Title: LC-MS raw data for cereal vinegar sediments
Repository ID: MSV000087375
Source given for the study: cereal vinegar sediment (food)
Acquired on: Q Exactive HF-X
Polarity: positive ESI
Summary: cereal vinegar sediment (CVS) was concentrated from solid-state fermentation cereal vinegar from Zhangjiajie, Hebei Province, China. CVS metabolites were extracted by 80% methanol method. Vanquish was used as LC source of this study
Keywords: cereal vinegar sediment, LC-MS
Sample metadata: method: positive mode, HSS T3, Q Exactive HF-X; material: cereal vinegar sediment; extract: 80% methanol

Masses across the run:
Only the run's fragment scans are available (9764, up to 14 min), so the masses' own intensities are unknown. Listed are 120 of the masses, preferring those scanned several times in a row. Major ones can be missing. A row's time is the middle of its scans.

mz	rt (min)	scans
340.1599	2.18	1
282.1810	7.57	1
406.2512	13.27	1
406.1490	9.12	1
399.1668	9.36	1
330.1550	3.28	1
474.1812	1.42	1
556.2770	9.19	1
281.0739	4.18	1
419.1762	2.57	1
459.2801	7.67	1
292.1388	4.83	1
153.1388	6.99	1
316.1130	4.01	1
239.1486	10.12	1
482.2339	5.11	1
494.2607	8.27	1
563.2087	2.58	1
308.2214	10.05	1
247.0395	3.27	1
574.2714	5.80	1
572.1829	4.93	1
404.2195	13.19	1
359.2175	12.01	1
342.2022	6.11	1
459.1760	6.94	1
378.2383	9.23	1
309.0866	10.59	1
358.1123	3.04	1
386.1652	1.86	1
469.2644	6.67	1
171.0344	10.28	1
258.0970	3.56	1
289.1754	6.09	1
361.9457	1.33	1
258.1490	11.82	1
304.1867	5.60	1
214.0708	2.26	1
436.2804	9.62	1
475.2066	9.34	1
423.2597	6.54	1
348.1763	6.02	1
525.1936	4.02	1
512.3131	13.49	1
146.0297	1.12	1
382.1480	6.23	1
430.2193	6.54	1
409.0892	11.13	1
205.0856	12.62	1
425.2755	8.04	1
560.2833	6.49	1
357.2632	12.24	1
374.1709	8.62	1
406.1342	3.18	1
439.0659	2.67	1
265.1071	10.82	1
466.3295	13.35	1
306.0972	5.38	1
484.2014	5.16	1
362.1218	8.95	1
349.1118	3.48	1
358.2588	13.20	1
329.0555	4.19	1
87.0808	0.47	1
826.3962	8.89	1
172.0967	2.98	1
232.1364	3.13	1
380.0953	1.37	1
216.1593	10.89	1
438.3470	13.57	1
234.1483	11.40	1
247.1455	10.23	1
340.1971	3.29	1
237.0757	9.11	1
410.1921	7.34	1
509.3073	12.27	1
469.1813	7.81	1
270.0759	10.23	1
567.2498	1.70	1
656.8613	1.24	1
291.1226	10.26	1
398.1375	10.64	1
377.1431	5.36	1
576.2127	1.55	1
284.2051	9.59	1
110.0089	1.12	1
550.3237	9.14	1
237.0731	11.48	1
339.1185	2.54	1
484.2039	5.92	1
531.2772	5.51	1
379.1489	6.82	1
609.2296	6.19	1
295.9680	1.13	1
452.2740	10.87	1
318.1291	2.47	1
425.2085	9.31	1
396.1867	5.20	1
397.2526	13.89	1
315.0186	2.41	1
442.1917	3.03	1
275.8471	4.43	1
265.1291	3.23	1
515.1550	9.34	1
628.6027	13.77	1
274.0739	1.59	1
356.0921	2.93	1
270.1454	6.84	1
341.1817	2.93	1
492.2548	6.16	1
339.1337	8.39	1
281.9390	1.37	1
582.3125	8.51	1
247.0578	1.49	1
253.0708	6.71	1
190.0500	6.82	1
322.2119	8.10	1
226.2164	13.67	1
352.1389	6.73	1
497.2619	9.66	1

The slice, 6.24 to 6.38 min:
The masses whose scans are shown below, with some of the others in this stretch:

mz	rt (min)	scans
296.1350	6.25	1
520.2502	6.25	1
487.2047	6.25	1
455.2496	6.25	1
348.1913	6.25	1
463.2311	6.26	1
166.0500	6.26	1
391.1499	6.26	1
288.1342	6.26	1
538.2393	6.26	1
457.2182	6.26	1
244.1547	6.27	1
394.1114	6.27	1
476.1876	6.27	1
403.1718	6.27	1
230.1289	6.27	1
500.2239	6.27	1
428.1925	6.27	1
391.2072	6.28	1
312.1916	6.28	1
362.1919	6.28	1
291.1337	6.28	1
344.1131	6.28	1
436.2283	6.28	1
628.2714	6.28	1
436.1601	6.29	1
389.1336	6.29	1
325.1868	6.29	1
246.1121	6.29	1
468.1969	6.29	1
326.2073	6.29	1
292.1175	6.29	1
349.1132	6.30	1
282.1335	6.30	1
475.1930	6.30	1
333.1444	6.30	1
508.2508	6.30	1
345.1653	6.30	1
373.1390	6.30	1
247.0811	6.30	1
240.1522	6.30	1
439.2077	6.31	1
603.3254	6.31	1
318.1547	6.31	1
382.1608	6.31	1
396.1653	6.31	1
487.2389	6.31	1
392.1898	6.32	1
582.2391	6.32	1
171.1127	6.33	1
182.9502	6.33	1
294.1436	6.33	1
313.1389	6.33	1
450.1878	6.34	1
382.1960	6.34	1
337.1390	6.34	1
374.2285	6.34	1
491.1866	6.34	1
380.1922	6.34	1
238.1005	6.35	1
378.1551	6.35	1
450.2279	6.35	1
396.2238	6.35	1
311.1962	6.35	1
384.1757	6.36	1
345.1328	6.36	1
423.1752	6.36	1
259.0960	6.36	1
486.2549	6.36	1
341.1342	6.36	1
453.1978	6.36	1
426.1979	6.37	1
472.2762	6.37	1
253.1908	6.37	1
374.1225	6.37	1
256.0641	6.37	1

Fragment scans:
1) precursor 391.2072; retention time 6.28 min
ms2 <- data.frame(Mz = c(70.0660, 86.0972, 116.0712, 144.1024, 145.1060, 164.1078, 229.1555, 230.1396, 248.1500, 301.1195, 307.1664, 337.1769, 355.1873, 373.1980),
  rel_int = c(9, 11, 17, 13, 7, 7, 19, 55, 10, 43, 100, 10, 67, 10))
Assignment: Likely formula C17H30N2O8 ([M+H]+, ion C17H31N2O8+). Estimated probability 0.95.
Chance of each structure for C17H30N2O8 [M+H]+:
- CC(C)CC(NCC(=O)C(O)C(O)C(O)CO)C(=O)N1CCCC1C(=O)O (in silico) (0.15)
- something else (0.85)
Peaks:
- 70.0660: C4H8N+
- 86.0972: C5H12N+
- 116.0712: C5H10NO2+
- 144.1024: C7H14NO2+
- 164.1078: C10H14NO+
- 229.1555: C11H21N2O3+
- 230.1396: C11H20NO4+
- 248.1500: C11H22NO5+
- 307.1664: C16H23N2O4+
- 337.1769: C17H25N2O5+
- 355.1873: C17H27N2O6+
- 373.1980: C17H29N2O7+

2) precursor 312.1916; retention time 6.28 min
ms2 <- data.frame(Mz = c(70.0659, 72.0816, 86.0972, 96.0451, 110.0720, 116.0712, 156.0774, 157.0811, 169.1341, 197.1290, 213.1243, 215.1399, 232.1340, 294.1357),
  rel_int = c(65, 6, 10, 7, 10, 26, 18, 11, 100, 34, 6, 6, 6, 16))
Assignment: Tentatively Val-pro-pro, CC(C)C(N)C(=O)N1CCCC1C(=O)N1CCCC1C(=O)O or a related isomer (C15H25N3O4, [M+H]+). Estimated probability 0.50.
Chance of each structure for C15H25N3O4 [M+H]+:
- Val-pro-pro, CC(C)C(N)C(=O)N1CCCC1C(=O)N1CCCC1C(=O)O (0.07)
- Pro-Val-Pro, CC(C)C(NC(=O)C1CCCN1)C(=O)N1CCCC1C(=O)O (0.05)
- something else (0.88)
Peaks:
- 70.0659: C4H8N+
- 72.0816: C4H10N+
- 86.0972: C5H12N+
- 96.0451: C5H6NO+
- 110.0720: C5H8N3+
- 116.0712: C5H10NO2+
- 156.0774: C6H10N3O2+
- 169.1341: C9H17N2O+
- 197.1290: C10H17N2O2+
- 213.1243: C10H17N2O3+
- 215.1399: C10H19N2O3+
- 232.1340: C14H18NO2+

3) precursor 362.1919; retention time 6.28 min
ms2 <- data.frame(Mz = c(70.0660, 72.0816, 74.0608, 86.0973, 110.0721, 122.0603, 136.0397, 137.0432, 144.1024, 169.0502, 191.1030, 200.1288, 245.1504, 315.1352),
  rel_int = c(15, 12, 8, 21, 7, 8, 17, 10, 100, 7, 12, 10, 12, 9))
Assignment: Likely formula C15H27N3O7 ([M+H]+, ion C15H28N3O7+). Estimated probability 0.84.
Peaks:
- 70.0660: C4H8N+
- 72.0816: C4H10N+
- 74.0608: C3H8NO+
- 86.0973: C5H12N+
- 110.0721: C5H8N3+
- 122.0603: C7H8NO+
- 136.0397: C7H6NO2+
- 144.1024: C7H14NO2+
- 169.0502: C8H9O4+
- 191.1030: C7H15N2O4+
- 200.1288: C10H18NO3+
- 245.1504: C11H21N2O4+

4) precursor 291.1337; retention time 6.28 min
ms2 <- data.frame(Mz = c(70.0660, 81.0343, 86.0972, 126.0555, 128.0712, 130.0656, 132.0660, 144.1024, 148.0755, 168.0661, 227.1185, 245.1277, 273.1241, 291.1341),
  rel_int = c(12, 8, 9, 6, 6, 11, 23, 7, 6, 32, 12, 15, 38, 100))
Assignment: Ion formula C15H19N2O4+; adduct and structure open. Estimated probability 0.99.
Peaks:
- 70.0660: C4H8N+
- 81.0343: C5H5O+
- 86.0972: C5H12N+
- 126.0555: C6H8NO2+
- 128.0712: C6H10NO2+
- 130.0656: C9H8N+
- 132.0660: C5H10NO3+
- 144.1024: C7H14NO2+
- 148.0755: C9H10NO+
- 168.0661: C8H10NO3+
- 227.1185: C14H15N2O+
- 273.1241: C15H17N2O3+
- 291.1341: C15H19N2O4+ (precursor)

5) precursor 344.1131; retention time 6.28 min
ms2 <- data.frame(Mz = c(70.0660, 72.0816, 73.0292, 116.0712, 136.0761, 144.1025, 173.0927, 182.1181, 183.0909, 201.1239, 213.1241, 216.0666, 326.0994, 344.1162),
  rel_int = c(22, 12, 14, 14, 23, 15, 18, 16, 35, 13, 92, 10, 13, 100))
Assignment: Tentative composition C18H18NO6+. This ion alone may not settle the call.

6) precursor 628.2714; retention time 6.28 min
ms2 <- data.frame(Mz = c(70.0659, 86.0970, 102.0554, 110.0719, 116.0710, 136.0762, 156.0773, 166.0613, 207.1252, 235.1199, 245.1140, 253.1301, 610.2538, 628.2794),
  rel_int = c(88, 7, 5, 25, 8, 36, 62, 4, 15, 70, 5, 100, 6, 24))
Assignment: Likely formula C29H37N7O9 ([M+H]+, ion C29H38N7O9+). Estimated probability 0.98.
Peaks:
- 70.0659: C4H8N+
- 86.0970: C5H12N+
- 102.0554: C4H8NO2+
- 110.0719: C5H8N3+
- 116.0710: C5H10NO2+
- 136.0762: C8H10NO+
- 156.0773: C6H10N3O2+
- 166.0613: C7H8N3O2+
- 207.1252: C10H15N4O+
- 235.1199: C11H15N4O2+
- 245.1140: C10H17N2O5+
- 628.2794: C29H38N7O9+ (precursor)

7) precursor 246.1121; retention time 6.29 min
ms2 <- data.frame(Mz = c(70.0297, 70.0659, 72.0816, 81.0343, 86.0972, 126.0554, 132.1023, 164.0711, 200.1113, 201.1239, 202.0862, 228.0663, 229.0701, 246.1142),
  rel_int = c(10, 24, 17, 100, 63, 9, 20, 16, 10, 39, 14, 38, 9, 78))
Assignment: Ion formula C14H16NO3+; adduct and structure open. Estimated probability 0.98.
Peaks:
- 70.0297: C3H4NO+
- 70.0659: C4H8N+
- 72.0816: C4H10N+
- 81.0343: C5H5O+
- 126.0554: C6H8NO2+
- 164.0711: C9H10NO2+
- 202.0862: C12H12NO2+
- 246.1142: C14H16NO3+ (precursor)

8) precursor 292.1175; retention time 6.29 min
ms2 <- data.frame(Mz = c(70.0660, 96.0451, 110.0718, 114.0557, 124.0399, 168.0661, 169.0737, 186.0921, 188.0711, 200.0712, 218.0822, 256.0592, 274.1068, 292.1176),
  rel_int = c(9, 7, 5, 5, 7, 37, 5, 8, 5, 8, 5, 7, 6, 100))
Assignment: Ion formula C15H18NO5+; adduct and structure open. Estimated probability 0.99.
Peaks:
- 70.0660: C4H8N+
- 96.0451: C5H6NO+
- 114.0557: C5H8NO2+
- 124.0399: C6H6NO2+
- 168.0661: C8H10NO3+
- 169.0737: C8H11NO3+•
- 186.0921: C12H12NO+
- 188.0711: C11H10NO2+
- 200.0712: C12H10NO2+
- 218.0822: C12H12NO3+
- 292.1176: C15H18NO5+ (precursor)

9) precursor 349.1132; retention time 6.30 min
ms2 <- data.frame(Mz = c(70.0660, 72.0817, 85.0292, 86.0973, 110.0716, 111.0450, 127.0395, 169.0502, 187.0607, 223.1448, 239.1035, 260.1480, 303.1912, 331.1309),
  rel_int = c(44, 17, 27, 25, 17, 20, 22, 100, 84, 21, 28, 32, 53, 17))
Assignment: Precursor loses C6H10O5 to 187.0607, C6H12O6 to 169.0502. Low-mass fragments fit 127.0395 C6H7O3+, 111.0450 C6H7O2+, 110.0716 C5H8N3+, 86.0973 C5H12N+, 85.0292 C4H5O2+, 70.0660 C4H8N+.

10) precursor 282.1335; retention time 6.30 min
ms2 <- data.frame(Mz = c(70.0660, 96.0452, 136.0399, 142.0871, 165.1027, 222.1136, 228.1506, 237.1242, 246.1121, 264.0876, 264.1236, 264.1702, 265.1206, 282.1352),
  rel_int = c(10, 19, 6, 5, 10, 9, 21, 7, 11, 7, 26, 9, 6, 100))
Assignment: Tentative composition C14H20NO5+. Estimated probability 0.72.
Peaks:
- 70.0660: C4H8N+
- 96.0452: C5H6NO+
- 136.0399: C7H6NO2+
- 142.0871: C7H12NO2+
- 222.1136: C12H16NO3+
- 264.1236: C14H18NO4+
- 282.1352: C14H20NO5+ (precursor)

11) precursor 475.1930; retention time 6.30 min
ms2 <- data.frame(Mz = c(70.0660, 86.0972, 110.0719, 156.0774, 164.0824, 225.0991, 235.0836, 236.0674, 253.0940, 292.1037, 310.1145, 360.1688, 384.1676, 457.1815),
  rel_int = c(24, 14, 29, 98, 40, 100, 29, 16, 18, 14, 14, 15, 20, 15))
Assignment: Likely formula C21H26N6O7 ([M+H]+, ion C21H27N6O7+). Estimated probability 0.98. Class: Polypeptides.
Peaks:
- 70.0660: C4H8N+
- 86.0972: C5H12N+
- 110.0719: C5H8N3+
- 156.0774: C6H10N3O2+
- 164.0824: C8H10N3O+
- 225.0991: C9H13N4O3+
- 235.0836: C10H11N4O3+
- 236.0674: C10H10N3O4+
- 253.0940: C10H13N4O4+
- 292.1037: C9H16N4O7+•
- 360.1688: C17H22N5O4+
- 384.1676: C19H22N5O4+

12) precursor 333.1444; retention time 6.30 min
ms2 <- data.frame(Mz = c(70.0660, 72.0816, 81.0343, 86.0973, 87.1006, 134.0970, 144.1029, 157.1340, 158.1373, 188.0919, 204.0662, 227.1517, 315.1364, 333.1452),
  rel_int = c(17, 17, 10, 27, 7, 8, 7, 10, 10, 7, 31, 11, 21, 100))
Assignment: Tentative composition C17H21N2O5+. Estimated probability 0.72.
Peaks:
- 70.0660: C4H8N+
- 72.0816: C4H10N+
- 81.0343: C5H5O+
- 86.0973: C5H12N+
- 134.0970: C9H12N+
- 144.1029: C7H14NO2+
- 188.0919: C8H14NO4+
- 204.0662: C11H10NO3+
- 315.1364: C17H19N2O4+
- 333.1452: C17H21N2O5+ (precursor)

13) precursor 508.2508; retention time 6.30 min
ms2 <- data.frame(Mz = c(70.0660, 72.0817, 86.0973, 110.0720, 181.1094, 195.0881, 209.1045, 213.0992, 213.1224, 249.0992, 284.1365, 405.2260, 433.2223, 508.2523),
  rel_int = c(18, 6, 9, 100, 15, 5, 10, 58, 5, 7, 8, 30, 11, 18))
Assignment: Likely formula C22H33N7O7 ([M+H]+, ion C22H34N7O7+). Estimated probability 0.91.
Peaks:
- 70.0660: C4H8N+
- 72.0817: C4H10N+
- 86.0973: C5H12N+
- 110.0720: C5H8N3+
- 181.1094: C8H13N4O+
- 209.1045: C9H13N4O2+
- 213.0992: C8H13N4O3+
- 249.0992: C11H13N4O3+
- 284.1365: C11H18N5O4+
- 405.2260: C19H29N6O4+
- 433.2223: C20H29N6O5+
- 508.2523: C22H34N7O7+ (precursor)

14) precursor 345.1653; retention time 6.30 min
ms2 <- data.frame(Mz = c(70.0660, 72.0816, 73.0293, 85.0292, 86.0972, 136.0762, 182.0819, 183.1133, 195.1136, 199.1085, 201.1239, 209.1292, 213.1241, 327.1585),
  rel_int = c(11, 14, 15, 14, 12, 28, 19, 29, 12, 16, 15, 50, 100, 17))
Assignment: Likely formula C15H24N2O7 ([M+H]+, ion C15H25N2O7+). Estimated probability 0.72.
Peaks:
- 70.0660: C4H8N+
- 72.0816: C4H10N+
- 73.0293: C3H5O2+
- 85.0292: C4H5O2+
- 86.0972: C5H12N+
- 136.0762: C8H10NO+
- 182.0819: C9H12NO3+
- 183.1133: C9H15N2O2+
- 195.1136: C10H15N2O2+
- 199.1085: C9H15N2O3+
- 201.1239: C9H17N2O3+
- 209.1292: C11H17N2O2+
- 213.1241: C10H17N2O3+

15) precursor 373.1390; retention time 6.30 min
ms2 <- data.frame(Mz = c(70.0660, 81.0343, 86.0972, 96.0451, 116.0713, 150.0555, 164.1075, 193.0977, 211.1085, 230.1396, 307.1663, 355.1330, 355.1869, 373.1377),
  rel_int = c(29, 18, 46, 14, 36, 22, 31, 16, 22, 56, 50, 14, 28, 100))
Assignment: Low-mass fragments fit 164.1075 C10H14NO+, 116.0713 C5H10NO2+, 96.0451 C5H6NO+, 86.0972 C5H12N+, 81.0343 C5H5O+, 70.0660 C4H8N+.

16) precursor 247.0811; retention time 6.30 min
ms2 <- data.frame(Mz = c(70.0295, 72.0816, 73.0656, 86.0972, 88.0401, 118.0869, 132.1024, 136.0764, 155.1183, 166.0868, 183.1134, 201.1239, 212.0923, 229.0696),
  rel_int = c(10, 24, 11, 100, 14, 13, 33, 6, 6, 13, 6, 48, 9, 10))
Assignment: Low-mass fragments fit 88.0401 C3H6NO2+, 73.0656 C4H9O+, 72.0816 C4H10N+, 70.0295 C3H4NO+.

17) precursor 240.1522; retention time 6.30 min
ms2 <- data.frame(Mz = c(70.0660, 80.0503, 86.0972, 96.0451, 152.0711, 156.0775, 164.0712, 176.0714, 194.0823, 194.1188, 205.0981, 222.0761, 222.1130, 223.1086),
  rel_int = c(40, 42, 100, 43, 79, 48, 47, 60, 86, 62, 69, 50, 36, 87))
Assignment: Low-mass fragments fit 86.0972 C5H12N+, 80.0503 C5H6N+, 70.0660 C4H8N+.

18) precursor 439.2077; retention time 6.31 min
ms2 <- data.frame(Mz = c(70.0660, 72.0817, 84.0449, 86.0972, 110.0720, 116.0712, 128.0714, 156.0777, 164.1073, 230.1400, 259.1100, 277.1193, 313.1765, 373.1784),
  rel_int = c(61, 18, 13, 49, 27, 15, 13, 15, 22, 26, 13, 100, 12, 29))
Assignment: Low-mass fragments fit 156.0777 C6H10N3O2+, 128.0714 C6H10NO2+, 116.0712 C5H10NO2+, 110.0720 C5H8N3+, 86.0972 C5H12N+, 84.0449 C4H6NO+, 72.0817 C4H10N+, 70.0660 C4H8N+.

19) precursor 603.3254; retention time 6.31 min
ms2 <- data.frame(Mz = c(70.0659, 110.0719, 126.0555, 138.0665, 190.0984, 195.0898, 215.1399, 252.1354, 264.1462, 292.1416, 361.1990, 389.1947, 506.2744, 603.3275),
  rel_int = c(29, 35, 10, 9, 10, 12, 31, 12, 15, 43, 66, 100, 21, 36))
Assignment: Low-mass fragments fit 138.0665 C6H8N3O+, 126.0555 C6H8NO2+, 110.0719 C5H8N3+, 70.0659 C4H8N+.

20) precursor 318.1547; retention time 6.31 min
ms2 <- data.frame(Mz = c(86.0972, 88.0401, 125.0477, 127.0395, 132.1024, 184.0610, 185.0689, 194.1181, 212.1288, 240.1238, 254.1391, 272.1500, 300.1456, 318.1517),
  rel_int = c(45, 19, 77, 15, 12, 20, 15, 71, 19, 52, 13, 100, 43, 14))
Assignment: Ion formula C14H24NO7+; adduct and structure open. Estimated probability 1.00. Class: Carboxylic acids and derivatives.
Peaks:
- 86.0972: C5H12N+
- 88.0401: C3H6NO2+
- 125.0477: C6H7NO2+•
- 127.0395: C6H7O3+
- 132.1024: C6H14NO2+
- 184.0610: C8H10NO4+
- 185.0689: C8H11NO4+•
- 194.1181: C11H16NO2+
- 212.1288: C11H18NO3+
- 240.1238: C12H18NO4+
- 254.1391: C13H20NO4+
- 272.1500: C13H22NO5+
- 300.1456: C14H22NO6+

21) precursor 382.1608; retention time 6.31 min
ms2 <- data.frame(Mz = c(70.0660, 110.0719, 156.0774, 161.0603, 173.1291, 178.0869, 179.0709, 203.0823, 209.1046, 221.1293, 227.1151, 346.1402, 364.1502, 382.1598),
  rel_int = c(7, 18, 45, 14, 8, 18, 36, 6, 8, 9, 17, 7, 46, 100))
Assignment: Low-mass fragments fit 173.1291 C8H17N2O2+, 156.0774 C6H10N3O2+, 110.0719 C5H8N3+, 70.0660 C4H8N+.

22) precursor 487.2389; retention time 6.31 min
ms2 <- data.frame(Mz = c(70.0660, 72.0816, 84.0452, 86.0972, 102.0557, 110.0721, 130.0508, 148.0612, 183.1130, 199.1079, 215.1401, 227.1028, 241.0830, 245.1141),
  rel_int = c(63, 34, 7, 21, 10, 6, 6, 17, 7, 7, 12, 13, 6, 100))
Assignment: Likely formula C21H34N4O9 ([M+H]+, ion C21H35N4O9+). Estimated probability 0.95.
Chance of each structure for C21H34N4O9 [M+H]+:
- CC(C)CC(N)C(=O)NC(CCC(=O)O)C(=O)N1CCCC1C(=O)NC(CCC(=O)O)C(=O)O (in silico) (0.07)
- CCC(C)C(N)C(=O)NC(CCC(=O)O)C(=O)N1CCCC1C(=O)NC(CCC(=O)O)C(=O)O (in silico) (0.05)
- something else (0.88)
Peaks:
- 70.0660: C4H8N+
- 72.0816: C4H10N+
- 84.0452: C4H6NO+
- 86.0972: C5H12N+
- 102.0557: C4H8NO2+
- 110.0721: C5H8N3+
- 130.0508: C5H8NO3+
- 148.0612: C5H10NO4+
- 183.1130: C9H15N2O2+
- 199.1079: C9H15N2O3+
- 215.1401: C10H19N2O3+
- 227.1028: C10H15N2O4+
- 241.0830: C10H13N2O5+
- 245.1141: C10H17N2O5+

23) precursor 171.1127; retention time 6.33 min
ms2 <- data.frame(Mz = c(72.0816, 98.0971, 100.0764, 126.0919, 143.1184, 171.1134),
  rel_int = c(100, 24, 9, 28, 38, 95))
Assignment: Ion formula C8H15N2O2+; adduct and structure open. Estimated probability 1.00.
Peaks:
- 72.0816: C4H10N+
- 98.0971: C6H12N+
- 100.0764: C5H10NO+
- 126.0919: C7H12NO+
- 143.1184: C7H15N2O+
- 171.1134: C8H15N2O2+ (precursor)

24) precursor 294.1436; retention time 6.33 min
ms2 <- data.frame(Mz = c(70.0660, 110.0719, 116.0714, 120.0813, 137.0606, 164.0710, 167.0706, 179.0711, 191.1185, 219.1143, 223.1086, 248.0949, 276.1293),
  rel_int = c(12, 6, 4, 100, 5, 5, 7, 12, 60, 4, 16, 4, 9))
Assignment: Likely formula C14H19N3O4 ([M+H]+, ion C14H20N3O4+). Estimated probability 0.99.
Peaks:
- 70.0660: C4H8N+
- 110.0719: C5H8N3+
- 116.0714: C5H10NO2+
- 120.0813: C8H10N+
- 137.0606: C8H9O2+
- 164.0710: C9H10NO2+
- 167.0706: C9H11O3+
- 179.0711: C10H11O3+
- 191.1185: C11H15N2O+
- 219.1143: C12H15N2O2+
- 223.1086: C11H15N2O3+

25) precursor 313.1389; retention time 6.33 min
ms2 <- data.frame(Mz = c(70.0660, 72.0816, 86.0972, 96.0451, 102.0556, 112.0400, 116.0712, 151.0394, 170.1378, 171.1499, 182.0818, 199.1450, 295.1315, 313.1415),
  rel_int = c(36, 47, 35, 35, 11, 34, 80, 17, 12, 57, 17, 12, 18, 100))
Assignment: Likely formula C14H20N2O6 ([M+H]+, ion C14H21N2O6+). Estimated probability 0.72.
Peaks:
- 70.0660: C4H8N+
- 72.0816: C4H10N+
- 86.0972: C5H12N+
- 96.0451: C5H6NO+
- 102.0556: C4H8NO2+
- 112.0400: C5H6NO2+
- 116.0712: C5H10NO2+
- 151.0394: C8H7O3+
- 182.0818: C9H12NO3+
- 199.1450: C10H19N2O2+
- 313.1415: C14H21N2O6+ (precursor)

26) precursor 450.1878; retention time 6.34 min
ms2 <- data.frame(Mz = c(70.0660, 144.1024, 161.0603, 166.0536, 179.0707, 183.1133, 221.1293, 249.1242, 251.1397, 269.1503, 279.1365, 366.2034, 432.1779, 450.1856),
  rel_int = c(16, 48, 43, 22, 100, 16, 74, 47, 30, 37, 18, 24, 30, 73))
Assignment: Low-mass fragments fit 144.1024 C7H14NO2+, 70.0660 C4H8N+. Candidate ion formulas, none certain: C21H28N3O8+ 0.28.

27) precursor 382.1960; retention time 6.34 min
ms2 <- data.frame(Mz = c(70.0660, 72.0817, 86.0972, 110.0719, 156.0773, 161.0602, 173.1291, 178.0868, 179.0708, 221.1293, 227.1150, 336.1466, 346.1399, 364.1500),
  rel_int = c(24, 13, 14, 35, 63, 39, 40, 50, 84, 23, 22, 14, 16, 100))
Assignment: Tentative composition C18H28N3O6+. This ion alone may not settle the call. Estimated probability 0.54.
Peaks:
- 70.0660: C4H8N+
- 72.0817: C4H10N+
- 86.0972: C5H12N+
- 110.0719: C5H8N3+
- 156.0773: C6H10N3O2+
- 161.0602: C10H9O2+
- 173.1291: C8H17N2O2+
- 178.0868: C10H12NO2+
- 179.0708: C10H11O3+
- 221.1293: C12H17N2O2+
- 336.1466: C17H22NO6+

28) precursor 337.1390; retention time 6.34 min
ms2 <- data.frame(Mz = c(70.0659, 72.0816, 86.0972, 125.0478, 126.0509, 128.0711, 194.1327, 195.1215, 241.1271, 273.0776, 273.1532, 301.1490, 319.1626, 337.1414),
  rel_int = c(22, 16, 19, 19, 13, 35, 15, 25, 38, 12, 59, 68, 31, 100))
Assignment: Ion formula C16H21N2O6+; adduct and structure open. This scan alone may not settle the call.

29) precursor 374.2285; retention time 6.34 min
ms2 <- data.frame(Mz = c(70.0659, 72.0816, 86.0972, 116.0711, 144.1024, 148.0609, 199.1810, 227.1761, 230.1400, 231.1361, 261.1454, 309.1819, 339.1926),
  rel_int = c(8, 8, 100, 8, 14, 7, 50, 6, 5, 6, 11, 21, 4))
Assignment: Likely formula C17H31N3O6 ([M+H]+, ion C17H32N3O6+). Estimated probability 0.93.
Chance of each structure for C17H31N3O6 [M+H]+:
- Ile-Ile-Glu, CCC(C)C(N)C(=O)NC(C(=O)NC(CCC(=O)O)C(=O)O)C(C)CC (0.06)
- Leu-Leu-Glu, CC(C)CC(N)C(=O)NC(CC(C)C)C(=O)NC(CCC(=O)O)C(=O)O (0.06)
- Ile-Leu-Glu, CCC(C)C(N)C(=O)NC(CC(C)C)C(=O)NC(CCC(=O)O)C(=O)O (0.05)
- something else (0.83)
Peaks:
- 70.0659: C4H8N+
- 72.0816: C4H10N+
- 86.0972: C5H12N+
- 116.0711: C5H10NO2+
- 144.1024: C7H14NO2+
- 148.0609: C5H10NO4+
- 199.1810: C11H23N2O+
- 227.1761: C12H23N2O2+
- 230.1400: C11H20NO4+
- 261.1454: C11H21N2O5+
- 309.1819: C16H25N2O4+
- 339.1926: C17H27N2O5+

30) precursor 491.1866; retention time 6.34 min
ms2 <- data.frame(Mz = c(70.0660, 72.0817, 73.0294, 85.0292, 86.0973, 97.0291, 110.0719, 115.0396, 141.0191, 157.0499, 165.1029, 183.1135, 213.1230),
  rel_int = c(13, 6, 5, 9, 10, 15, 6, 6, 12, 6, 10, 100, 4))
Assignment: Candidate ion formulas, none certain: C20H31N2O12+ 0.76. Under C20H31N2O12+: assigned ions: 183.1135 C9H15N2O2+, 165.1029 C9H13N2O+, 157.0499 C7H9O4+, 141.0191 C6H5O4+, 115.0396 C5H7O3+, 97.0291 C5H5O2+, 86.0973 C5H12N+, 85.0292 C4H5O2+, 73.0294 C3H5O2+, 72.0817 C4H10N+, 70.0660 C4H8N+.

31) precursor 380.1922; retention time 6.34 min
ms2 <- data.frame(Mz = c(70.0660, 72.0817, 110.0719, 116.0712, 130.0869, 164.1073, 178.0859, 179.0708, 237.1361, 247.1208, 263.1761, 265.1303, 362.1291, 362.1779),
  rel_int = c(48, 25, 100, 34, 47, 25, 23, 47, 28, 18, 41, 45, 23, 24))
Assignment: Candidate ion formulas, none certain: C17H26N5O5+ 0.67. The first would be C17H25N5O5 as [M+H]+. Under C17H26N5O5+: peaks explained: 265.1303 C12H17N4O3+, 263.1761 C15H23N2O2+, 247.1208 C12H15N4O2+, 237.1361 C11H17N4O2+, 179.0708 C10H11O3+, 164.1073 C10H14NO+, 130.0869 C6H12NO2+, 116.0712 C5H10NO2+, 110.0719 C5H8N3+, 72.0817 C4H10N+, 70.0660 C4H8N+.

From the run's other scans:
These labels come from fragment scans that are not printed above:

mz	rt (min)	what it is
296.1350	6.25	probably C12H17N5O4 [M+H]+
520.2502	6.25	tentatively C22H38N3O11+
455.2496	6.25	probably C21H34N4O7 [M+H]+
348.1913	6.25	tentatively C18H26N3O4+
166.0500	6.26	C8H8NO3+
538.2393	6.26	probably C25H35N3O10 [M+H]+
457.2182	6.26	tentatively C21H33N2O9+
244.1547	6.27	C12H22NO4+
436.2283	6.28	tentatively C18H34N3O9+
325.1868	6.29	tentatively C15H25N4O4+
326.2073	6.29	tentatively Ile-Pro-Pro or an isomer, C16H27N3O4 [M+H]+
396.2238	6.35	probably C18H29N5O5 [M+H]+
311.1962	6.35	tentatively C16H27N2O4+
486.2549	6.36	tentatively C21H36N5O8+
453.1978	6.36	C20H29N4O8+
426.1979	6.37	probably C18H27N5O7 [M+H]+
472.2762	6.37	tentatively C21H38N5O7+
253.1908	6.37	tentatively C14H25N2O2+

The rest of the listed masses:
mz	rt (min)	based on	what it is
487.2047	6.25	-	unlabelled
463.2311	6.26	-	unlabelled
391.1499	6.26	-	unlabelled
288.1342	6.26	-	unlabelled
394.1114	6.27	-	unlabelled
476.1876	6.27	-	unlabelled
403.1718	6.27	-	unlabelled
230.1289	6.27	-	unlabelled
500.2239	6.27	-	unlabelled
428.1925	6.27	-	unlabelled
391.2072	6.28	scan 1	probably C17H30N2O8 [M+H]+
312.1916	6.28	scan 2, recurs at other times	tentatively Val-pro-pro or an isomer, C15H25N3O4 [M+H]+ (perhaps background, or a peak's tail)
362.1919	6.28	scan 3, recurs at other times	probably C15H27N3O7 [M+H]+ (perhaps background, or a peak's tail)
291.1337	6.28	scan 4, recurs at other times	C15H19N2O4+ (perhaps background, or a peak's tail)
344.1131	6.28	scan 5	tentatively C18H18NO6+
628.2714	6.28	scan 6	probably C29H37N7O9 [M+H]+
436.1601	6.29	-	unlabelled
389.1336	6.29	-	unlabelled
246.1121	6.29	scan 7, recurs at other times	C14H16NO3+ (perhaps background, or a peak's tail)
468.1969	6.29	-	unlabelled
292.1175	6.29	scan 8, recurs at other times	C15H18NO5+ (perhaps background, or a peak's tail)
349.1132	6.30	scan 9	unlabelled
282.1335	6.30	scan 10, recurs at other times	tentatively C14H20NO5+ (perhaps background, or a peak's tail)
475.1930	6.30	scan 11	probably C21H26N6O7 [M+H]+
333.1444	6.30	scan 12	tentatively C17H21N2O5+
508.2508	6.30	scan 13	probably C22H33N7O7 [M+H]+
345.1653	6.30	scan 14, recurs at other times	probably C15H24N2O7 [M+H]+ (perhaps background, or a peak's tail)
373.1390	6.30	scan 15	unlabelled
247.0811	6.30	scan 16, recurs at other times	unlabelled (perhaps background, or a peak's tail)
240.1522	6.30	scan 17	unlabelled
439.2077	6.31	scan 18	unlabelled
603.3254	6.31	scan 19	unlabelled
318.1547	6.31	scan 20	C14H24NO7+
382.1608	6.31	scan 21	unlabelled
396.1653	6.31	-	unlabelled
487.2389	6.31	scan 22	probably C21H34N4O9 [M+H]+
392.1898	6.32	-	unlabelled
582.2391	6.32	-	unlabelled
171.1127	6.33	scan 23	C8H15N2O2+
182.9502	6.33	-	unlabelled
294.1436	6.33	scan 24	probably C14H19N3O4 [M+H]+
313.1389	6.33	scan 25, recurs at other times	probably C14H20N2O6 [M+H]+ (perhaps background, or a peak's tail)
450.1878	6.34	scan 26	unlabelled
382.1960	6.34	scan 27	tentatively C18H28N3O6+
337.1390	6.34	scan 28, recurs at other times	probably C16H21N2O6+ (perhaps background, or a peak's tail)
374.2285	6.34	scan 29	probably C17H31N3O6 [M+H]+
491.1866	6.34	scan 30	unlabelled
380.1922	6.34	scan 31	unlabelled
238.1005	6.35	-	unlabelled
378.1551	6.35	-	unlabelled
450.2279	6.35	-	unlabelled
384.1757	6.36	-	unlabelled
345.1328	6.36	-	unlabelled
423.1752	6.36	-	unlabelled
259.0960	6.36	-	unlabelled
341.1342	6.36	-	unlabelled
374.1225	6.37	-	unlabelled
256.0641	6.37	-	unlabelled